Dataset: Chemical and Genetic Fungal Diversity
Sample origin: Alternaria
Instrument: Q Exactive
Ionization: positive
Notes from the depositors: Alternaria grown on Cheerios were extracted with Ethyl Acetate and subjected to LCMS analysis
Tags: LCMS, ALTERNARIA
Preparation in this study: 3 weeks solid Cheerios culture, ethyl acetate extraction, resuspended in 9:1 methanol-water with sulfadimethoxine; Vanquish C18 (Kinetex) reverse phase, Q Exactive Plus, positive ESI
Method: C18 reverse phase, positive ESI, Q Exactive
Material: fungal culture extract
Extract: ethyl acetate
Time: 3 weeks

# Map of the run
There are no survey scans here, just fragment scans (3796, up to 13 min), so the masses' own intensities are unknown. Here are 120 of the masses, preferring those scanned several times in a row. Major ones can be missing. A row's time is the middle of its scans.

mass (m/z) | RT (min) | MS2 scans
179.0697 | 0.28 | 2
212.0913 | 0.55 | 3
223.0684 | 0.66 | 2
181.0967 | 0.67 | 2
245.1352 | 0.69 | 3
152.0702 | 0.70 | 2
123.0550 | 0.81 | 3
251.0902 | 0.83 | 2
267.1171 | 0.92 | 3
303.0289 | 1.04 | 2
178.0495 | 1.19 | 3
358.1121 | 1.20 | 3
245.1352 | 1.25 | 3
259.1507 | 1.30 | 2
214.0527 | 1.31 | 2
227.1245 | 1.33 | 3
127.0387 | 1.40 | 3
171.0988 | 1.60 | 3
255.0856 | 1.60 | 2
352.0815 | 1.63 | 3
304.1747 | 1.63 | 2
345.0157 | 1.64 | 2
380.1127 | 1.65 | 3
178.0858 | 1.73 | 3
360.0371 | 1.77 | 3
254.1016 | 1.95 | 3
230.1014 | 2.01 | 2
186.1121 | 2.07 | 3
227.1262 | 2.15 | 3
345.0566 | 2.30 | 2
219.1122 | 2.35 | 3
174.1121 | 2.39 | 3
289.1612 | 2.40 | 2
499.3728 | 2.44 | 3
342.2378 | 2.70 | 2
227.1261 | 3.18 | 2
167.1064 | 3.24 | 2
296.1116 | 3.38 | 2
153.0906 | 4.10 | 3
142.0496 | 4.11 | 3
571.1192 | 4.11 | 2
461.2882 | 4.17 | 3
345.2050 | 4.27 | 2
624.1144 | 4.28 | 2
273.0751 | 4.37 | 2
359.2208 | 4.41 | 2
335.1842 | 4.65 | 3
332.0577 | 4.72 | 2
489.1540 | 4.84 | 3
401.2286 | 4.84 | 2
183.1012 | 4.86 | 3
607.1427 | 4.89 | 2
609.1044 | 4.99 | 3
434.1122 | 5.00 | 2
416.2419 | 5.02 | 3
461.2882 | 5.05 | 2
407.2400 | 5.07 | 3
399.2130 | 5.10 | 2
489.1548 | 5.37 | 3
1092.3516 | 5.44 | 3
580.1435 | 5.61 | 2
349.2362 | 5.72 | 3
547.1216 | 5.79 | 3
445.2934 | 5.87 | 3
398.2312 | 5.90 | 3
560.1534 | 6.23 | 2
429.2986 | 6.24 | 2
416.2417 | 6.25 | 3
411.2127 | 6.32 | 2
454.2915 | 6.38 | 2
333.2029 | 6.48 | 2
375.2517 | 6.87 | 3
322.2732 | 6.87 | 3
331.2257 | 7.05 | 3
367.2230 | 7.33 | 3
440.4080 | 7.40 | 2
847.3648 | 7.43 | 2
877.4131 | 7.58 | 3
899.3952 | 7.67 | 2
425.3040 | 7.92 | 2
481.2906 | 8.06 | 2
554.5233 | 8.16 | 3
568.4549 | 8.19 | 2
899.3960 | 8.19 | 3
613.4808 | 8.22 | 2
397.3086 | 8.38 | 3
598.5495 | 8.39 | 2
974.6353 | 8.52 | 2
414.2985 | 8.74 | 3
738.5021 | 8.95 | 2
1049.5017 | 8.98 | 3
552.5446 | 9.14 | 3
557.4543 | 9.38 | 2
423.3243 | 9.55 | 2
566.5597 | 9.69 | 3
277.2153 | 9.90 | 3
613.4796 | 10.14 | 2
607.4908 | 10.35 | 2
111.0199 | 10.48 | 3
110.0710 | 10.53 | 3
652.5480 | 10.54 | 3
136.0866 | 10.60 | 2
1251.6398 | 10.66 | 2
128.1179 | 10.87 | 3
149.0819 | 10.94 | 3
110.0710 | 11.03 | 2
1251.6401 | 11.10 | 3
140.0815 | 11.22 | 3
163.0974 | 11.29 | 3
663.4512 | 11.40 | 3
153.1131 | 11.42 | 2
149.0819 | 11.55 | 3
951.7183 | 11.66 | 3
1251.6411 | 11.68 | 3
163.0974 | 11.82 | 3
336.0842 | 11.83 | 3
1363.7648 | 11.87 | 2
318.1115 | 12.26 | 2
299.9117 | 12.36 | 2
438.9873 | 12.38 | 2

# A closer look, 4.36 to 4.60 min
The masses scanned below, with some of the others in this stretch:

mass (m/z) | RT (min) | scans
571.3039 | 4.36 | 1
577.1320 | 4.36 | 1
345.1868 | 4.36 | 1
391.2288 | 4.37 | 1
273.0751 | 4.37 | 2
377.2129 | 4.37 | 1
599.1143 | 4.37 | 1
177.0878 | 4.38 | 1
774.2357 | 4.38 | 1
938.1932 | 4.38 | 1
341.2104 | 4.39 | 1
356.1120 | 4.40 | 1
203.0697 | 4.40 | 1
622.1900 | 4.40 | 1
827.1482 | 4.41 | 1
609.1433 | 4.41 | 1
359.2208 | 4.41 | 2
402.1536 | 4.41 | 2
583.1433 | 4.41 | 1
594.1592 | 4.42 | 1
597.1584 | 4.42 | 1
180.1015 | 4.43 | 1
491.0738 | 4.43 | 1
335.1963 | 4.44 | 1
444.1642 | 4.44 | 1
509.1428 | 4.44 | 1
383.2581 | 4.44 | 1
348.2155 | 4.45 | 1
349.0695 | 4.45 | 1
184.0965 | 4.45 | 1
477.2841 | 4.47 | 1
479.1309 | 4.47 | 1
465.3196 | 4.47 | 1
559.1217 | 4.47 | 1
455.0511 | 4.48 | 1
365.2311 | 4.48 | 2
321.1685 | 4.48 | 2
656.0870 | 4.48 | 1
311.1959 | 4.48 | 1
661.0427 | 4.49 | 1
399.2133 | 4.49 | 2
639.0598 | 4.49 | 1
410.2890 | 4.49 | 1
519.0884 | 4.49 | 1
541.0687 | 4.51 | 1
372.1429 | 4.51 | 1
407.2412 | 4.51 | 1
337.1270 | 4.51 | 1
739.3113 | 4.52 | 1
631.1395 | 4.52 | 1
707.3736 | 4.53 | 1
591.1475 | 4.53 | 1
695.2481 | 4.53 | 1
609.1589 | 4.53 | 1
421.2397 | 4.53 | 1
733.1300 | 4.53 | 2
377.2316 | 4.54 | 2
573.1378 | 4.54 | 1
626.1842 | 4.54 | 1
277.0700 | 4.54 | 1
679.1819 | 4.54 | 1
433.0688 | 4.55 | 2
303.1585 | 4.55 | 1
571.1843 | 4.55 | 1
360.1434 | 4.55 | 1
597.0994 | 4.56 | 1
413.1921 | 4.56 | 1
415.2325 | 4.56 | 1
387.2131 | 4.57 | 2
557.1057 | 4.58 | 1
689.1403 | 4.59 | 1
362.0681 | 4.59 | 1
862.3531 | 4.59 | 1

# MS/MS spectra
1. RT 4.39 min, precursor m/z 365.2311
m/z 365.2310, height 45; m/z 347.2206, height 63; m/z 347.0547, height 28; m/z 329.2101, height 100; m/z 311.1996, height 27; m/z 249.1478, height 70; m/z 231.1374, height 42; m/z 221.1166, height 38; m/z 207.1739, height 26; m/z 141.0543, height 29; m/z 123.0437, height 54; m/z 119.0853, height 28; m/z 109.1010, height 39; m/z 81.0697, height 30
The ion is C21H33O5+. Class: Prenol lipids.
Peak formulas, by exact mass:
- 365.2310 C21H33O5+ (precursor)
- 347.2206 C21H31O4+
- 329.2101 C21H29O3+
- 311.1996 C21H27O2+
- 249.1478 C15H21O3+
- 231.1374 C15H19O2+
- 221.1166 C13H17O3+
- 207.1739 C14H23O+
- 141.0543 C7H9O3+
- 123.0437 C7H7O2+
- 119.0853 C9H11+
- 109.1010 C8H13+
- 81.0697 C6H9+

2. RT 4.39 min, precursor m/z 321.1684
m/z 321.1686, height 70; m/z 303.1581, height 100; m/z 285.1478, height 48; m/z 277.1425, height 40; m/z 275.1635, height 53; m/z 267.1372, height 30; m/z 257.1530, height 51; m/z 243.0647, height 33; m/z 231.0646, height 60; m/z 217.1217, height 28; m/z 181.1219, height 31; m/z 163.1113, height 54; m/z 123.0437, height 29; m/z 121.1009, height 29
Likely formula C18H24O5 ([M+H]+, ion C18H25O5+).
Peak formulas, by exact mass:
- 321.1686 C18H25O5+ (precursor)
- 303.1581 C18H23O4+
- 285.1478 C18H21O3+
- 277.1425 C16H21O4+
- 275.1635 C17H23O3+
- 267.1372 C18H19O2+
- 257.1530 C17H21O2+
- 217.1217 C14H17O2+
- 181.1219 C11H17O2+
- 163.1113 C11H15O+
- 123.0437 C7H7O2+
- 121.1009 C9H13+

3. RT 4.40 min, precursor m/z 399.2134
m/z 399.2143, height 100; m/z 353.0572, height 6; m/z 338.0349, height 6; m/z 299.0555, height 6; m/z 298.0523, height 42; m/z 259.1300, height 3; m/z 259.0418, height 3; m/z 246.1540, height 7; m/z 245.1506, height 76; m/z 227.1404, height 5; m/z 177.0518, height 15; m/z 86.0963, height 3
Best ion formula, uncertain: C22H32NaO5+. This ion alone may not settle the call.
Peak formulas, by exact mass:
- 399.2143 C22H32NaO5+ (precursor)
- 245.1506 C14H22NaO2+
- 227.1404 C14H20NaO+
- 177.0518 C8H10NaO3+

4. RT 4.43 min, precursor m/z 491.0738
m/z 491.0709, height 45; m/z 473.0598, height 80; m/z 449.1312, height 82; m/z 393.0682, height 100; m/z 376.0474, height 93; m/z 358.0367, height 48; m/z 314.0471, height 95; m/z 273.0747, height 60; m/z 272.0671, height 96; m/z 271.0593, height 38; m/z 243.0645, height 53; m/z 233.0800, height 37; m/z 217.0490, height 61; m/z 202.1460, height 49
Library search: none. Formula candidates: C21H19N2O10S+ 0.39.

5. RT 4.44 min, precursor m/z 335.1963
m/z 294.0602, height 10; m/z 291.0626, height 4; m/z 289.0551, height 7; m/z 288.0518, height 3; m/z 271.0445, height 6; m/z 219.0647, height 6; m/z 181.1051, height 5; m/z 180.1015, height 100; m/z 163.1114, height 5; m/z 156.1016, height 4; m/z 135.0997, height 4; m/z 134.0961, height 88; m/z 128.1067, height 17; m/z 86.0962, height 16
Likely formula C18H26N2O4 ([M+H]+, ion C18H27N2O4+). This scan alone may not settle the call.
Peak formulas, by exact mass:
- 219.0647 C12H11O4+
- 180.1015 C10H14NO2+
- 163.1114 C11H15O+
- 134.0961 C9H12N+
- 128.1067 C7H14NO+
- 86.0962 C5H12N+
Structure candidates for C18H26N2O4 [M+H]+, most likely first:
- 0.20 Simplicilliumtide H, CCC(C)C(NC(C)=O)C(=O)N(C)C(Cc1ccccc1)C(=O)O
- 0.05 CC(=O)NC(CC(C)C)C(=O)N(C)C(Cc1ccccc1)C(=O)O (in silico)
- 0.75 something else

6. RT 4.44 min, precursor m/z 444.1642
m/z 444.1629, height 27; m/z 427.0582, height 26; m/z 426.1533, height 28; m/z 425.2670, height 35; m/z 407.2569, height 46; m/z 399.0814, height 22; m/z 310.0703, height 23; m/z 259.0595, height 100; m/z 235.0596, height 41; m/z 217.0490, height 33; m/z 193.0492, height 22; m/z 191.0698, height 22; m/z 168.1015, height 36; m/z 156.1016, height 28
Likely formula C23H25NO8 ([M+H]+, ion C23H26NO8+).
Peak formulas, by exact mass:
- 444.1629 C23H26NO8+ (precursor)
- 426.1533 C23H24NO7+
- 310.0703 C17H12NO5+
- 259.0595 C14H11O5+
- 235.0596 C12H11O5+
- 217.0490 C12H9O4+
- 193.0492 C10H9O4+
- 191.0698 C11H11O3+
- 168.1015 C9H14NO2+
- 156.1016 C8H14NO2+

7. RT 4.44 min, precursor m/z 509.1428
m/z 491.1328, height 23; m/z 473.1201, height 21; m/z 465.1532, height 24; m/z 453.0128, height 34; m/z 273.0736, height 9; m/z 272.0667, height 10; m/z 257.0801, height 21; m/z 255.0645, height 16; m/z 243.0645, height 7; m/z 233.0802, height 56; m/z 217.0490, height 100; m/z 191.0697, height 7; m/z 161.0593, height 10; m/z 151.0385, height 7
Best ion formula, uncertain: C27H25O10+.
Peak formulas, by exact mass:
- 491.1328 C27H23O9+
- 473.1201 C27H21O8+
- 465.1532 C26H25O8+
- 257.0801 C15H13O4+
- 255.0645 C15H11O4+
- 243.0645 C14H11O4+
- 233.0802 C13H13O4+
- 217.0490 C12H9O4+
- 191.0697 C11H11O3+
- 161.0593 C10H9O2+
- 151.0385 C8H7O3+

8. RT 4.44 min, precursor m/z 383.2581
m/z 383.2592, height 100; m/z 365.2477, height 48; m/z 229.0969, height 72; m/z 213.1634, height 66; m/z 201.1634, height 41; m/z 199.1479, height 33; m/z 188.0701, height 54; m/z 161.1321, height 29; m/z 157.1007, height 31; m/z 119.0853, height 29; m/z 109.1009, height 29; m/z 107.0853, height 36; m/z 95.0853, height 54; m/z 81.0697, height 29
Best ion formula, uncertain: C25H35O3+. This ion alone may not settle the call.
Peak formulas, by exact mass:
- 383.2592 C25H35O3+ (precursor)
- 365.2477 C25H33O2+
- 213.1634 C16H21+
- 201.1634 C15H21+
- 199.1479 C15H19+
- 161.1321 C12H17+
- 157.1007 C12H13+
- 119.0853 C9H11+
- 109.1009 C8H13+
- 107.0853 C8H11+
- 95.0853 C7H11+
- 81.0697 C6H9+

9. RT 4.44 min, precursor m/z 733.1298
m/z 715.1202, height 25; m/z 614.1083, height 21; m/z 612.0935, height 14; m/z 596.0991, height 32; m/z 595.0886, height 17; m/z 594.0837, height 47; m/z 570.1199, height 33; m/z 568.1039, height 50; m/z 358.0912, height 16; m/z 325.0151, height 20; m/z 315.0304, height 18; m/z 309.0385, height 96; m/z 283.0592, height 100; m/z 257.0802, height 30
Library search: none. No confident formula. Losses from the precursor: H2O to 715.1202.

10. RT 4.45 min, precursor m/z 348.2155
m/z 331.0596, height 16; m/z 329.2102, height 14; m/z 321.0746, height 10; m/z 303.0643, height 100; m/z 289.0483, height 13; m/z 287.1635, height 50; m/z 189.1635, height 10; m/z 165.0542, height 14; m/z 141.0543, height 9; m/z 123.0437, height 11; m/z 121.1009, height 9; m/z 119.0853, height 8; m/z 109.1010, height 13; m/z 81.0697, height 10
Best ion formula, uncertain: C20H30NO4+. Much of the strong signal is not assigned to this ion.

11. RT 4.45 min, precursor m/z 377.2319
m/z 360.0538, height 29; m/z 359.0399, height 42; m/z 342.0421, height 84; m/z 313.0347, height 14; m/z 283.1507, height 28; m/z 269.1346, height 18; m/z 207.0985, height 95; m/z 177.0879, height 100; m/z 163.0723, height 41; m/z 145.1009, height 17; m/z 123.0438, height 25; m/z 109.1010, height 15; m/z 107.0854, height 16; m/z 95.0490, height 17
The ion is C22H33O5+. This scan alone may not settle the call. Much of the strong signal is not assigned to this ion.

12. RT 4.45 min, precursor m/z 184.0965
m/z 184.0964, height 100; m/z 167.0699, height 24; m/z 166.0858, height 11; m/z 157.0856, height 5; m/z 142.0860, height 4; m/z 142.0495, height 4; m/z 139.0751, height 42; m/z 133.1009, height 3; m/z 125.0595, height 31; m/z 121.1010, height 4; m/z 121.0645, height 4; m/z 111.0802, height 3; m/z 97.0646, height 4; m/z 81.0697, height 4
Likely formula C9H13NO3 ([M+H]+, ion C9H14NO3+).
Peak formulas, by exact mass:
- 184.0964 C9H14NO3+ (precursor)
- 167.0699 C9H11O3+
- 166.0858 C9H12NO2+
- 157.0856 C8H13O3+
- 142.0860 C7H12NO2+
- 142.0495 C6H8NO3+
- 139.0751 C8H11O2+
- 125.0595 C7H9O2+
- 121.0645 C8H9O+
- 111.0802 C7H11O+
- 97.0646 C6H9O+
- 81.0697 C6H9+
Structure candidates for C9H13NO3 [M+H]+, most likely first:
- 0.15 3-Aipta, CC(=O)C1=C(O)C(C(C)C)NC1=O
- 0.85 something else

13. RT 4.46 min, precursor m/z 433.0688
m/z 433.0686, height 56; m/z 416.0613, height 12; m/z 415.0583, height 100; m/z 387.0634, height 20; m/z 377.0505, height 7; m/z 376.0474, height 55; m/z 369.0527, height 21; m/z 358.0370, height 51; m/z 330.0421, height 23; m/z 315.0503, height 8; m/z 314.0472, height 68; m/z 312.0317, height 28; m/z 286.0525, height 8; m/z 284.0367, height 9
Reads as iron adduct ion (FeC18H21N2O7+).

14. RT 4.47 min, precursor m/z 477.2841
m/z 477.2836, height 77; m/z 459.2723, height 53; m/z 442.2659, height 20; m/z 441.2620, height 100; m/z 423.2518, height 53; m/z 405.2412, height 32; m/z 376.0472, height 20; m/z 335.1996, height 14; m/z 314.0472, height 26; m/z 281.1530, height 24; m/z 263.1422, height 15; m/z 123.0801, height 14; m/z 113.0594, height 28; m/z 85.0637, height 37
Likely formula C27H40O7 ([M+H]+, ion C27H41O7+). This scan alone may not settle the call.
Peak formulas, by exact mass:
- 477.2836 C27H41O7+ (precursor)
- 459.2723 C27H39O6+
- 441.2620 C27H37O5+
- 423.2518 C27H35O4+
- 405.2412 C27H33O3+
- 123.0801 C8H11O+
- 113.0594 C6H9O2+
- 85.0637 C5H9O+

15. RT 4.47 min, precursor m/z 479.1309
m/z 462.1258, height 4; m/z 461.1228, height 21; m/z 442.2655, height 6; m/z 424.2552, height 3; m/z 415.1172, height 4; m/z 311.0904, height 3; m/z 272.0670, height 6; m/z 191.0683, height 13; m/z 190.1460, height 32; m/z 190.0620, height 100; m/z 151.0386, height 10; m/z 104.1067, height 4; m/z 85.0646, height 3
Best ion formula, uncertain: C25H18F3N4O3+.
Peak formulas, by exact mass:
- 272.0670 C16H9F3N+
- 190.0620 C6H9FN3O3+
- 151.0386 C8H7O3+

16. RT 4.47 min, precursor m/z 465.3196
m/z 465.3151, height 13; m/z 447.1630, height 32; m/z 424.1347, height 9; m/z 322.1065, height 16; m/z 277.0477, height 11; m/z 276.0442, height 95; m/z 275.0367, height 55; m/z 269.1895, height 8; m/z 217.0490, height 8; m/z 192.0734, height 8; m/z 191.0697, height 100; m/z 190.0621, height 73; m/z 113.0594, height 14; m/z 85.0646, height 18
Best ion formula, uncertain: C27H45O6+.

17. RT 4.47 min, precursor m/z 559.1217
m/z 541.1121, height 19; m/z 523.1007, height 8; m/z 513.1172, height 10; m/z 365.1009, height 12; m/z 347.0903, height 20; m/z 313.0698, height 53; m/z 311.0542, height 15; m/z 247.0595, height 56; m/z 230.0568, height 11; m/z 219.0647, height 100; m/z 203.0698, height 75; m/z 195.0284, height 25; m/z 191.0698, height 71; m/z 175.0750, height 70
Likely formula C30H22O11 ([M+H]+, ion C30H23O11+).
Peak formulas, by exact mass:
- 541.1121 C30H21O10+
- 523.1007 C30H19O9+
- 513.1172 C29H21O9+
- 365.1009 C21H17O6+
- 347.0903 C21H15O5+
- 313.0698 C17H13O6+
- 311.0542 C17H11O6+
- 247.0595 C13H11O5+
- 230.0568 C13H10O4+•
- 219.0647 C12H11O4+
- 203.0698 C12H11O3+
- 195.0284 C9H7O5+
- 191.0698 C11H11O3+
- 175.0750 C11H11O2+

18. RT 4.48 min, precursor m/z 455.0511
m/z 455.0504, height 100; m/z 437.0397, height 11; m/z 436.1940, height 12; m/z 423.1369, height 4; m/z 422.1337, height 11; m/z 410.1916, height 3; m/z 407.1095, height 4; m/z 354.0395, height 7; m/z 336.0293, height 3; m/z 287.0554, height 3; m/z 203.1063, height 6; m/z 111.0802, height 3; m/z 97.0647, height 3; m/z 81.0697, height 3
Best ion formula, uncertain: C19H16N2NaO8S+. This ion alone may not settle the call.

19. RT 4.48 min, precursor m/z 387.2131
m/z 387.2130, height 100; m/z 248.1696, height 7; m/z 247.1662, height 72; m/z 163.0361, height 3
Likely formula C21H32O5 ([M+Na]+, ion C21H32NaO5+).
Peak formulas, by exact mass:
- 387.2130 C21H32NaO5+ (precursor)
- 247.1662 C14H24NaO2+
Structure candidates for C21H32O5 [M+Na]+, most likely first:
- 0.22 Talarolutin B, CC1CC(=O)C2=C(O1)OC1(C)CCC3C(C)(C)C(O)CC(O)C3(C)C1C2
- 0.11 Tricycloalternarene 6a, CC(CCC(O)C(C)(C)O)C1=CCC2(C)OC3=C(CC12)C(=O)CCC3O
- 0.11 Tricycloalternarene E, CC(CO)CCCC(C)C1=CCC2(C)OC3=C(CC12O)C(=O)C(O)CC3
- 0.08 Tricycloalternarene 6b, CC(CCC(O)C(C)(C)O)C1=CCC2(C)OC3=C(CC12)C(=O)C(O)CC3
- 0.48 something else

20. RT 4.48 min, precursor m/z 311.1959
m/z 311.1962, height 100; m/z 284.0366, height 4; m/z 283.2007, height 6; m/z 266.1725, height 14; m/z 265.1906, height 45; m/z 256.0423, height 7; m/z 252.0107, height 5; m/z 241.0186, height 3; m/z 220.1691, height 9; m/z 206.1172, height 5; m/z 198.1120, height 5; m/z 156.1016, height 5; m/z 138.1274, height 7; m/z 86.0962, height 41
Likely formula C16H26N2O4 ([M+H]+, ion C16H27N2O4+).
Peak formulas, by exact mass:
- 311.1962 C16H27N2O4+ (precursor)
- 283.2007 C15H27N2O3+
- 265.1906 C15H25N2O2+
- 220.1691 C14H22NO+
- 206.1172 C12H16NO2+
- 198.1120 C10H16NO3+
- 156.1016 C8H14NO2+
- 138.1274 C9H16N+
- 86.0962 C5H12N+

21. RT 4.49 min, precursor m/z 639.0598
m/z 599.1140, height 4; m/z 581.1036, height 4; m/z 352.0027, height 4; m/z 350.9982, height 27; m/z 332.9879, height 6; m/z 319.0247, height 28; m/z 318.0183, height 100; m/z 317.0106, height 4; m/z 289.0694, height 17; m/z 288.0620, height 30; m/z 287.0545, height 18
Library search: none. Formula candidates: C24H24NaO17S+ 0.15.

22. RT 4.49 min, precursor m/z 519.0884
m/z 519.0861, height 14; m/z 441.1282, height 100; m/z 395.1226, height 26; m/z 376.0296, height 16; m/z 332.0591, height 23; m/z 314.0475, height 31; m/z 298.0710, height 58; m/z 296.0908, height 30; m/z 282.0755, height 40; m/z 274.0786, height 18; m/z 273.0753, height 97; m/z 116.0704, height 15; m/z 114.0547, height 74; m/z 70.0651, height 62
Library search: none. No confident formula. Small ions: 116.0704 C5H10NO2+, 114.0547 C5H8NO2+, 70.0651 C4H8N+. Possible markers: 70.0651 (proline immonium).

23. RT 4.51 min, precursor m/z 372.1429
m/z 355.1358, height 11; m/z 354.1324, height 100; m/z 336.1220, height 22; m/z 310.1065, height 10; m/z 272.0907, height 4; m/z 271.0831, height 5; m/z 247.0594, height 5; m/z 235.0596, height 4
Likely formula C20H21NO6 ([M+H]+, ion C20H22NO6+).
Peak formulas, by exact mass:
- 354.1324 C20H20NO5+
- 336.1220 C20H18NO4+
- 310.1065 C18H16NO4+
- 272.0907 C15H14NO4+
- 247.0594 C13H11O5+

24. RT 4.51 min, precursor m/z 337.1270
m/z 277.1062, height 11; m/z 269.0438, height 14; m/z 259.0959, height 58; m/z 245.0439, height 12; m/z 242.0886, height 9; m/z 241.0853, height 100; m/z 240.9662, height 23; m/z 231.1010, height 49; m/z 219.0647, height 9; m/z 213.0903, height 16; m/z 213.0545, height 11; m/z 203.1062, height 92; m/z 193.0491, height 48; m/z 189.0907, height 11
Likely formula C17H20O7 ([M+H]+, ion C17H21O7+).
Peak formulas, by exact mass:
- 277.1062 C15H17O5+
- 259.0959 C15H15O4+
- 241.0853 C15H13O3+
- 231.1010 C14H15O3+
- 219.0647 C12H11O4+
- 213.0903 C14H13O2+
- 203.1062 C13H15O2+
- 193.0491 C10H9O4+
- 189.0907 C12H13O2+

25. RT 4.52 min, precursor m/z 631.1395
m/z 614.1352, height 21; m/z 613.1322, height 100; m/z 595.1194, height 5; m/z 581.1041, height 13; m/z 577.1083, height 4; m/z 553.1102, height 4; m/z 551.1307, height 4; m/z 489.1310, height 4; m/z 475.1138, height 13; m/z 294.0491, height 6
Best ion formula, uncertain: C31H28NaO13+. This ion alone may not settle the call.
Peak formulas, by exact mass:
- 613.1322 C31H26NaO12+
- 551.1307 C30H24NaO9+
- 475.1138 C28H20NaO6+

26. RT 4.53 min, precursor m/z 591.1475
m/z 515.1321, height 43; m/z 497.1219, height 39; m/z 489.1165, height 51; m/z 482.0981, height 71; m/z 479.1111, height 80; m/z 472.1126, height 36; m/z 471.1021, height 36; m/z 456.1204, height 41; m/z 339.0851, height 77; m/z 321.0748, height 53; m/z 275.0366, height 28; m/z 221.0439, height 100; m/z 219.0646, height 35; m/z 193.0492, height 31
Likely formula C31H26O12 ([M+H]+, ion C31H27O12+).
Peak formulas, by exact mass:
- 515.1321 C29H23O9+
- 497.1219 C29H21O8+
- 489.1165 C27H21O9+
- 482.0981 C28H18O8+•
- 479.1111 C29H19O7+
- 472.1126 C27H20O8+•
- 456.1204 C27H20O7+•
- 339.0851 C19H15O6+
- 321.0748 C19H13O5+
- 221.0439 C11H9O5+
- 219.0646 C12H11O4+
- 193.0492 C10H9O4+

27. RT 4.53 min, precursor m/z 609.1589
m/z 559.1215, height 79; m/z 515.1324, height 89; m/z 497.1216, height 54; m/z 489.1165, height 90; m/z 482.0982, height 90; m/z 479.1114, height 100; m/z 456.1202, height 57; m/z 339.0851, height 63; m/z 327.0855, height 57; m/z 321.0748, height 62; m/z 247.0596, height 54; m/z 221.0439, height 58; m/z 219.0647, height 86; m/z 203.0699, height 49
Best ion formula, uncertain: C31H29O13+.
Peak formulas, by exact mass:
- 559.1215 C30H23O11+
- 515.1324 C29H23O9+
- 497.1216 C29H21O8+
- 489.1165 C27H21O9+
- 482.0982 C28H18O8+•
- 479.1114 C29H19O7+
- 456.1202 C27H20O7+•
- 339.0851 C19H15O6+
- 327.0855 C18H15O6+
- 321.0748 C19H13O5+
- 247.0596 C13H11O5+
- 221.0439 C11H9O5+
- 219.0647 C12H11O4+
- 203.0699 C12H11O3+

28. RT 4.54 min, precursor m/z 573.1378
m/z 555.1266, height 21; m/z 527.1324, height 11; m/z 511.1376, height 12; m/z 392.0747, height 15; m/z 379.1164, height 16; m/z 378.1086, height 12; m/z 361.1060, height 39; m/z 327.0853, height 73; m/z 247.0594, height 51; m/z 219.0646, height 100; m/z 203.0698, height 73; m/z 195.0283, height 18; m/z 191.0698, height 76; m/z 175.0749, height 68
Comes out with scan 26, and together they fit one molecule, C31H26O12, as [M+H]+ there and [M+H-H2O]+ here. So this ion is probably C31H25O11+.
Peak formulas, by exact mass:
- 555.1266 C31H23O10+
- 527.1324 C30H23O9+
- 511.1376 C30H23O8+
- 379.1164 C22H19O6+
- 378.1086 C22H18O6+•
- 361.1060 C22H17O5+
- 327.0853 C18H15O6+
- 247.0594 C13H11O5+
- 219.0646 C12H11O4+
- 203.0698 C12H11O3+
- 195.0283 C9H7O5+
- 191.0698 C11H11O3+
- 175.0749 C11H11O2+

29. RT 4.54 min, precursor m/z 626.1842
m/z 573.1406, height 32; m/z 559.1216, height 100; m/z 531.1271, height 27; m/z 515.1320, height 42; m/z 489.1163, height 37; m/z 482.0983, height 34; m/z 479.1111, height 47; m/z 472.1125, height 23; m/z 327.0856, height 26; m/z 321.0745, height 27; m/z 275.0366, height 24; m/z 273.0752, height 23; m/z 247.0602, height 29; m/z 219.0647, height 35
Best ion formula, uncertain: C31H32NO13+. This ion alone may not settle the call.
Peak formulas, by exact mass:
- 559.1216 C30H23O11+
- 531.1271 C29H23O10+
- 515.1320 C29H23O9+
- 489.1163 C27H21O9+
- 482.0983 C28H18O8+•
- 479.1111 C29H19O7+
- 472.1125 C27H20O8+•
- 327.0856 C18H15O6+
- 321.0745 C19H13O5+
- 273.0752 C15H13O5+
- 247.0602 C13H11O5+
- 219.0647 C12H11O4+

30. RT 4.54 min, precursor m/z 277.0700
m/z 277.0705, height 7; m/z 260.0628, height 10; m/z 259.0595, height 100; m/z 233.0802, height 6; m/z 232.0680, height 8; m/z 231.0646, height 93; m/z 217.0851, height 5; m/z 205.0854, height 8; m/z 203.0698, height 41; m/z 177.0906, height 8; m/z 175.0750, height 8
Likely formula C14H12O6 ([M+H]+, ion C14H13O6+).
Peak formulas, by exact mass:
- 277.0705 C14H13O6+ (precursor)
- 259.0595 C14H11O5+
- 233.0802 C13H13O4+
- 231.0646 C13H11O4+
- 205.0854 C12H13O3+
- 203.0698 C12H11O3+
- 177.0906 C11H13O2+
- 175.0750 C11H11O2+

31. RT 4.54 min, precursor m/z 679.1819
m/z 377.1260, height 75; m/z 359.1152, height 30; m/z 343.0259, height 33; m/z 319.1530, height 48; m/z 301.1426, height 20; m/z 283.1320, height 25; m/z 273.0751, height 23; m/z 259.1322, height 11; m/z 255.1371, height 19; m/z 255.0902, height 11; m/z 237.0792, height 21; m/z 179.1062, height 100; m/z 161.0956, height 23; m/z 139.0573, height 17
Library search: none. No confident formula.

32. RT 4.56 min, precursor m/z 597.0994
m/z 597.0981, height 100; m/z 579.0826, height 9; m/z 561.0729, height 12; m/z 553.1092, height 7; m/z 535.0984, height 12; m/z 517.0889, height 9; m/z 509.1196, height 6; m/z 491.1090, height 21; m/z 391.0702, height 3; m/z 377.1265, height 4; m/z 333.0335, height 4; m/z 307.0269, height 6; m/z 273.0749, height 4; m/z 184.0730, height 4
Likely formula C30H22O12 ([M+Na]+, ion C30H22NaO12+).
Peak formulas, by exact mass:
- 597.0981 C30H22NaO12+ (precursor)
- 553.1092 C29H22NaO10+
- 535.0984 C29H20NaO9+
- 517.0889 C29H18NaO8+
- 509.1196 C28H22NaO8+
- 491.1090 C28H20NaO7+
- 273.0749 C15H13O5+

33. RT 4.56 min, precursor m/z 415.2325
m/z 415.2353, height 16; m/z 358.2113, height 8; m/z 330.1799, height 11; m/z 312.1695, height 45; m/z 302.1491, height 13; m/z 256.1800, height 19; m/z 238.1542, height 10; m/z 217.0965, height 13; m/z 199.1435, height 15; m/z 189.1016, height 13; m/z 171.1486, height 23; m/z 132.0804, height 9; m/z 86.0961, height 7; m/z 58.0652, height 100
Putatively Tentoxin (C22H30N4O4, [M+H]+): CC(C)CC1NC(=O)C(C)N(C)C(=O)CNC(=O)C(=Cc2ccccc2)N(C)C1=O No standard was run, so an isomer is possible.
Peak formulas, by exact mass:
- 415.2353 C22H31N4O4+ (precursor)
- 358.2113 C20H28N3O3+
- 330.1799 C18H24N3O3+
- 312.1695 C18H22N3O2+
- 302.1491 C16H20N3O3+
- 256.1800 C16H22N3+
- 238.1542 C12H20N3O2+
- 217.0965 C12H13N2O2+
- 199.1435 C10H19N2O2+
- 189.1016 C11H13N2O+
- 171.1486 C9H19N2O+
- 132.0804 C9H10N+
- 86.0961 C5H12N+
- 58.0652 C3H8N+

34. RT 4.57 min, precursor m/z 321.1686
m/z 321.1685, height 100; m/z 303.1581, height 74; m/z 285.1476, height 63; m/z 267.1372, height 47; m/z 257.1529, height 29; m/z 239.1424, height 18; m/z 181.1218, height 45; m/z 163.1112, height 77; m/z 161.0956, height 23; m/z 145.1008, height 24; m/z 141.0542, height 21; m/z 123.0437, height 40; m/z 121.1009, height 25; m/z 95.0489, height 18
Likely formula C18H24O5 ([M+H]+, ion C18H25O5+).
Peak formulas, by exact mass:
- 321.1685 C18H25O5+ (precursor)
- 303.1581 C18H23O4+
- 285.1476 C18H21O3+
- 267.1372 C18H19O2+
- 257.1529 C17H21O2+
- 239.1424 C17H19O+
- 181.1218 C11H17O2+
- 163.1112 C11H15O+
- 161.0956 C11H13O+
- 145.1008 C11H13+
- 141.0542 C7H9O3+
- 123.0437 C7H7O2+
- 121.1009 C9H13+
- 95.0489 C6H7O+
Structure candidates for C18H24O5 [M+H]+, most likely first:
- 0.04 CC12CCC3C(CCC4(O)C(O)C(=O)C=CC34O)C1CCC2=O
- 0.03 Tricycloalternarene L, CC(CCC(=O)O)C1=CCC2(C)OC3=C(CC12)C(=O)CCC3O
- 0.03 Tricycloalternarene a, CC(CCC(=O)O)C1=CCC2(C)OC3=C(CC12)C(=O)C(O)CC3
- 0.90 something else

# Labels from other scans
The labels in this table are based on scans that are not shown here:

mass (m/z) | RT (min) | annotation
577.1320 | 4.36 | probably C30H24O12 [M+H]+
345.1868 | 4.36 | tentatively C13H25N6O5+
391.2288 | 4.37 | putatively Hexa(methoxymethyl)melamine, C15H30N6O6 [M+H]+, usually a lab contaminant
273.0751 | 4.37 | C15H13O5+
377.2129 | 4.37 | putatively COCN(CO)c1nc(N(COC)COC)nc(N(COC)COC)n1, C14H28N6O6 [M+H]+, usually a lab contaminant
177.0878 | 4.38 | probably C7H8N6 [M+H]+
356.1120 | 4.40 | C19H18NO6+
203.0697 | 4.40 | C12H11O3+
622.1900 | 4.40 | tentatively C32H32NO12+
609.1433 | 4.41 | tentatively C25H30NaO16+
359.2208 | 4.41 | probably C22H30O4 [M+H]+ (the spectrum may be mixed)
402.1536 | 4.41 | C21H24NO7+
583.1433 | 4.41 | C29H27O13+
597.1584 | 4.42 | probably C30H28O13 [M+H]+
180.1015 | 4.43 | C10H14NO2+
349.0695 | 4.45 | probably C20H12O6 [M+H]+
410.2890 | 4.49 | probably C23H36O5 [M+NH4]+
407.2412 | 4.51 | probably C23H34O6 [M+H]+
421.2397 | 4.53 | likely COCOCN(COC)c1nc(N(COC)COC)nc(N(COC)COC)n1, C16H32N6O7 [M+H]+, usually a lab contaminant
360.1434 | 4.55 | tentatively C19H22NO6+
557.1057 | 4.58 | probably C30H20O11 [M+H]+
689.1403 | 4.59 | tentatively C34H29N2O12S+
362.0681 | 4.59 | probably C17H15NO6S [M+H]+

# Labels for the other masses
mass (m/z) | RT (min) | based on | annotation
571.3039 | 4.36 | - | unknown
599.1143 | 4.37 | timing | probably [M+Na]+ of the molecule that gives 577.1320 (C30H24O12)
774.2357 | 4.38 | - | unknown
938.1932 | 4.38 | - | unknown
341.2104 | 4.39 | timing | probably [M+H-H2O]+ of the molecule that gives 359.2208 (C22H30O4)
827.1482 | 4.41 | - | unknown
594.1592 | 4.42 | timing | probably [M+NH4]+ of the molecule that gives 577.1320 (C30H24O12)
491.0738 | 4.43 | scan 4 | unknown
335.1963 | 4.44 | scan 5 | probably C18H26N2O4 [M+H]+
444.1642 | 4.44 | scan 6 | probably C23H25NO8 [M+H]+
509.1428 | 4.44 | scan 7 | tentatively C27H25O10+
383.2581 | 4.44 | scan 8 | tentatively C25H35O3+
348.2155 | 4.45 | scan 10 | tentatively C20H30NO4+ (the spectrum may be mixed)
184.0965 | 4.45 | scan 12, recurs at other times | probably C9H13NO3 [M+H]+ (perhaps background, or a peak's tail)
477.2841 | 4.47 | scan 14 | probably C27H40O7 [M+H]+
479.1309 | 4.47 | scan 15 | tentatively C25H18F3N4O3+
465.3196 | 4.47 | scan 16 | tentatively C27H45O6+
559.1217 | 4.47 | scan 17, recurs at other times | probably C30H22O11 [M+H]+ (perhaps background, or a peak's tail)
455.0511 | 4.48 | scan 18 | tentatively C19H16N2NaO8S+
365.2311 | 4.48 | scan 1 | C21H33O5+
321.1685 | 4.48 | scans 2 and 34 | probably C18H24O5 [M+H]+
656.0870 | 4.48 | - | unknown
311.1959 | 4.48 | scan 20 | probably C16H26N2O4 [M+H]+
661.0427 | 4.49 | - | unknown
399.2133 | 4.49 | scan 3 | tentatively C22H32NaO5+
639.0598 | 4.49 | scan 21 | unknown
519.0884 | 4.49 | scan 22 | unknown
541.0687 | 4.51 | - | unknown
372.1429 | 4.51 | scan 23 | probably C20H21NO6 [M+H]+
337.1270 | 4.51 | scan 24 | probably C17H20O7 [M+H]+
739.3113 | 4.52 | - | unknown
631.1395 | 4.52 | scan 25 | tentatively C31H28NaO13+
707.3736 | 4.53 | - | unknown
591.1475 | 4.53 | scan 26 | probably C31H26O12 [M+H]+
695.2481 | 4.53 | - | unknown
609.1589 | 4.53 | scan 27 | tentatively C31H29O13+
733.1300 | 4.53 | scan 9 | unknown
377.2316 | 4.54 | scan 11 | probably C22H33O5+ (the spectrum may be mixed)
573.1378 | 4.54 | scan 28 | probably C31H24O11 [M+H]+
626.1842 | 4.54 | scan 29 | tentatively C31H32NO13+
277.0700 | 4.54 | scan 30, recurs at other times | probably C14H12O6 [M+H]+ (perhaps background, or a peak's tail)
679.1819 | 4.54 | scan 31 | unknown
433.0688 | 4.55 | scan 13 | probably an iron adduct ion
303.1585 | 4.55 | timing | probably [M+H-H2O]+ of the molecule that gives 321.1685 (C18H24O5)
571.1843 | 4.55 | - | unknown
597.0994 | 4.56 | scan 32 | probably C30H22O12 [M+Na]+
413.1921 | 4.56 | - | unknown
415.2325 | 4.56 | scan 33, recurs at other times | putatively Tentoxin or an isomer, C22H30N4O4 [M+H]+ (perhaps background, or a peak's tail)
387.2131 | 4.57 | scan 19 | probably C21H32O5 [M+Na]+
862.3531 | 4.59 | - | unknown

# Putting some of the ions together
- At 4.36 min, 3 masses probably come from one molecule, C30H24O12: 577.1320 [M+H]+, 599.1143 [M+Na]+ and 594.1592 [M+NH4]+.
- At 4.41 min, 2 masses probably come from one molecule, C22H30O4: 359.2208 [M+H]+ and 341.2104 [M+H-H2O]+.
- At 4.48 min, 2 masses probably come from one molecule, C18H24O5: 321.1685 [M+H]+ and 303.1585 [M+H-H2O]+.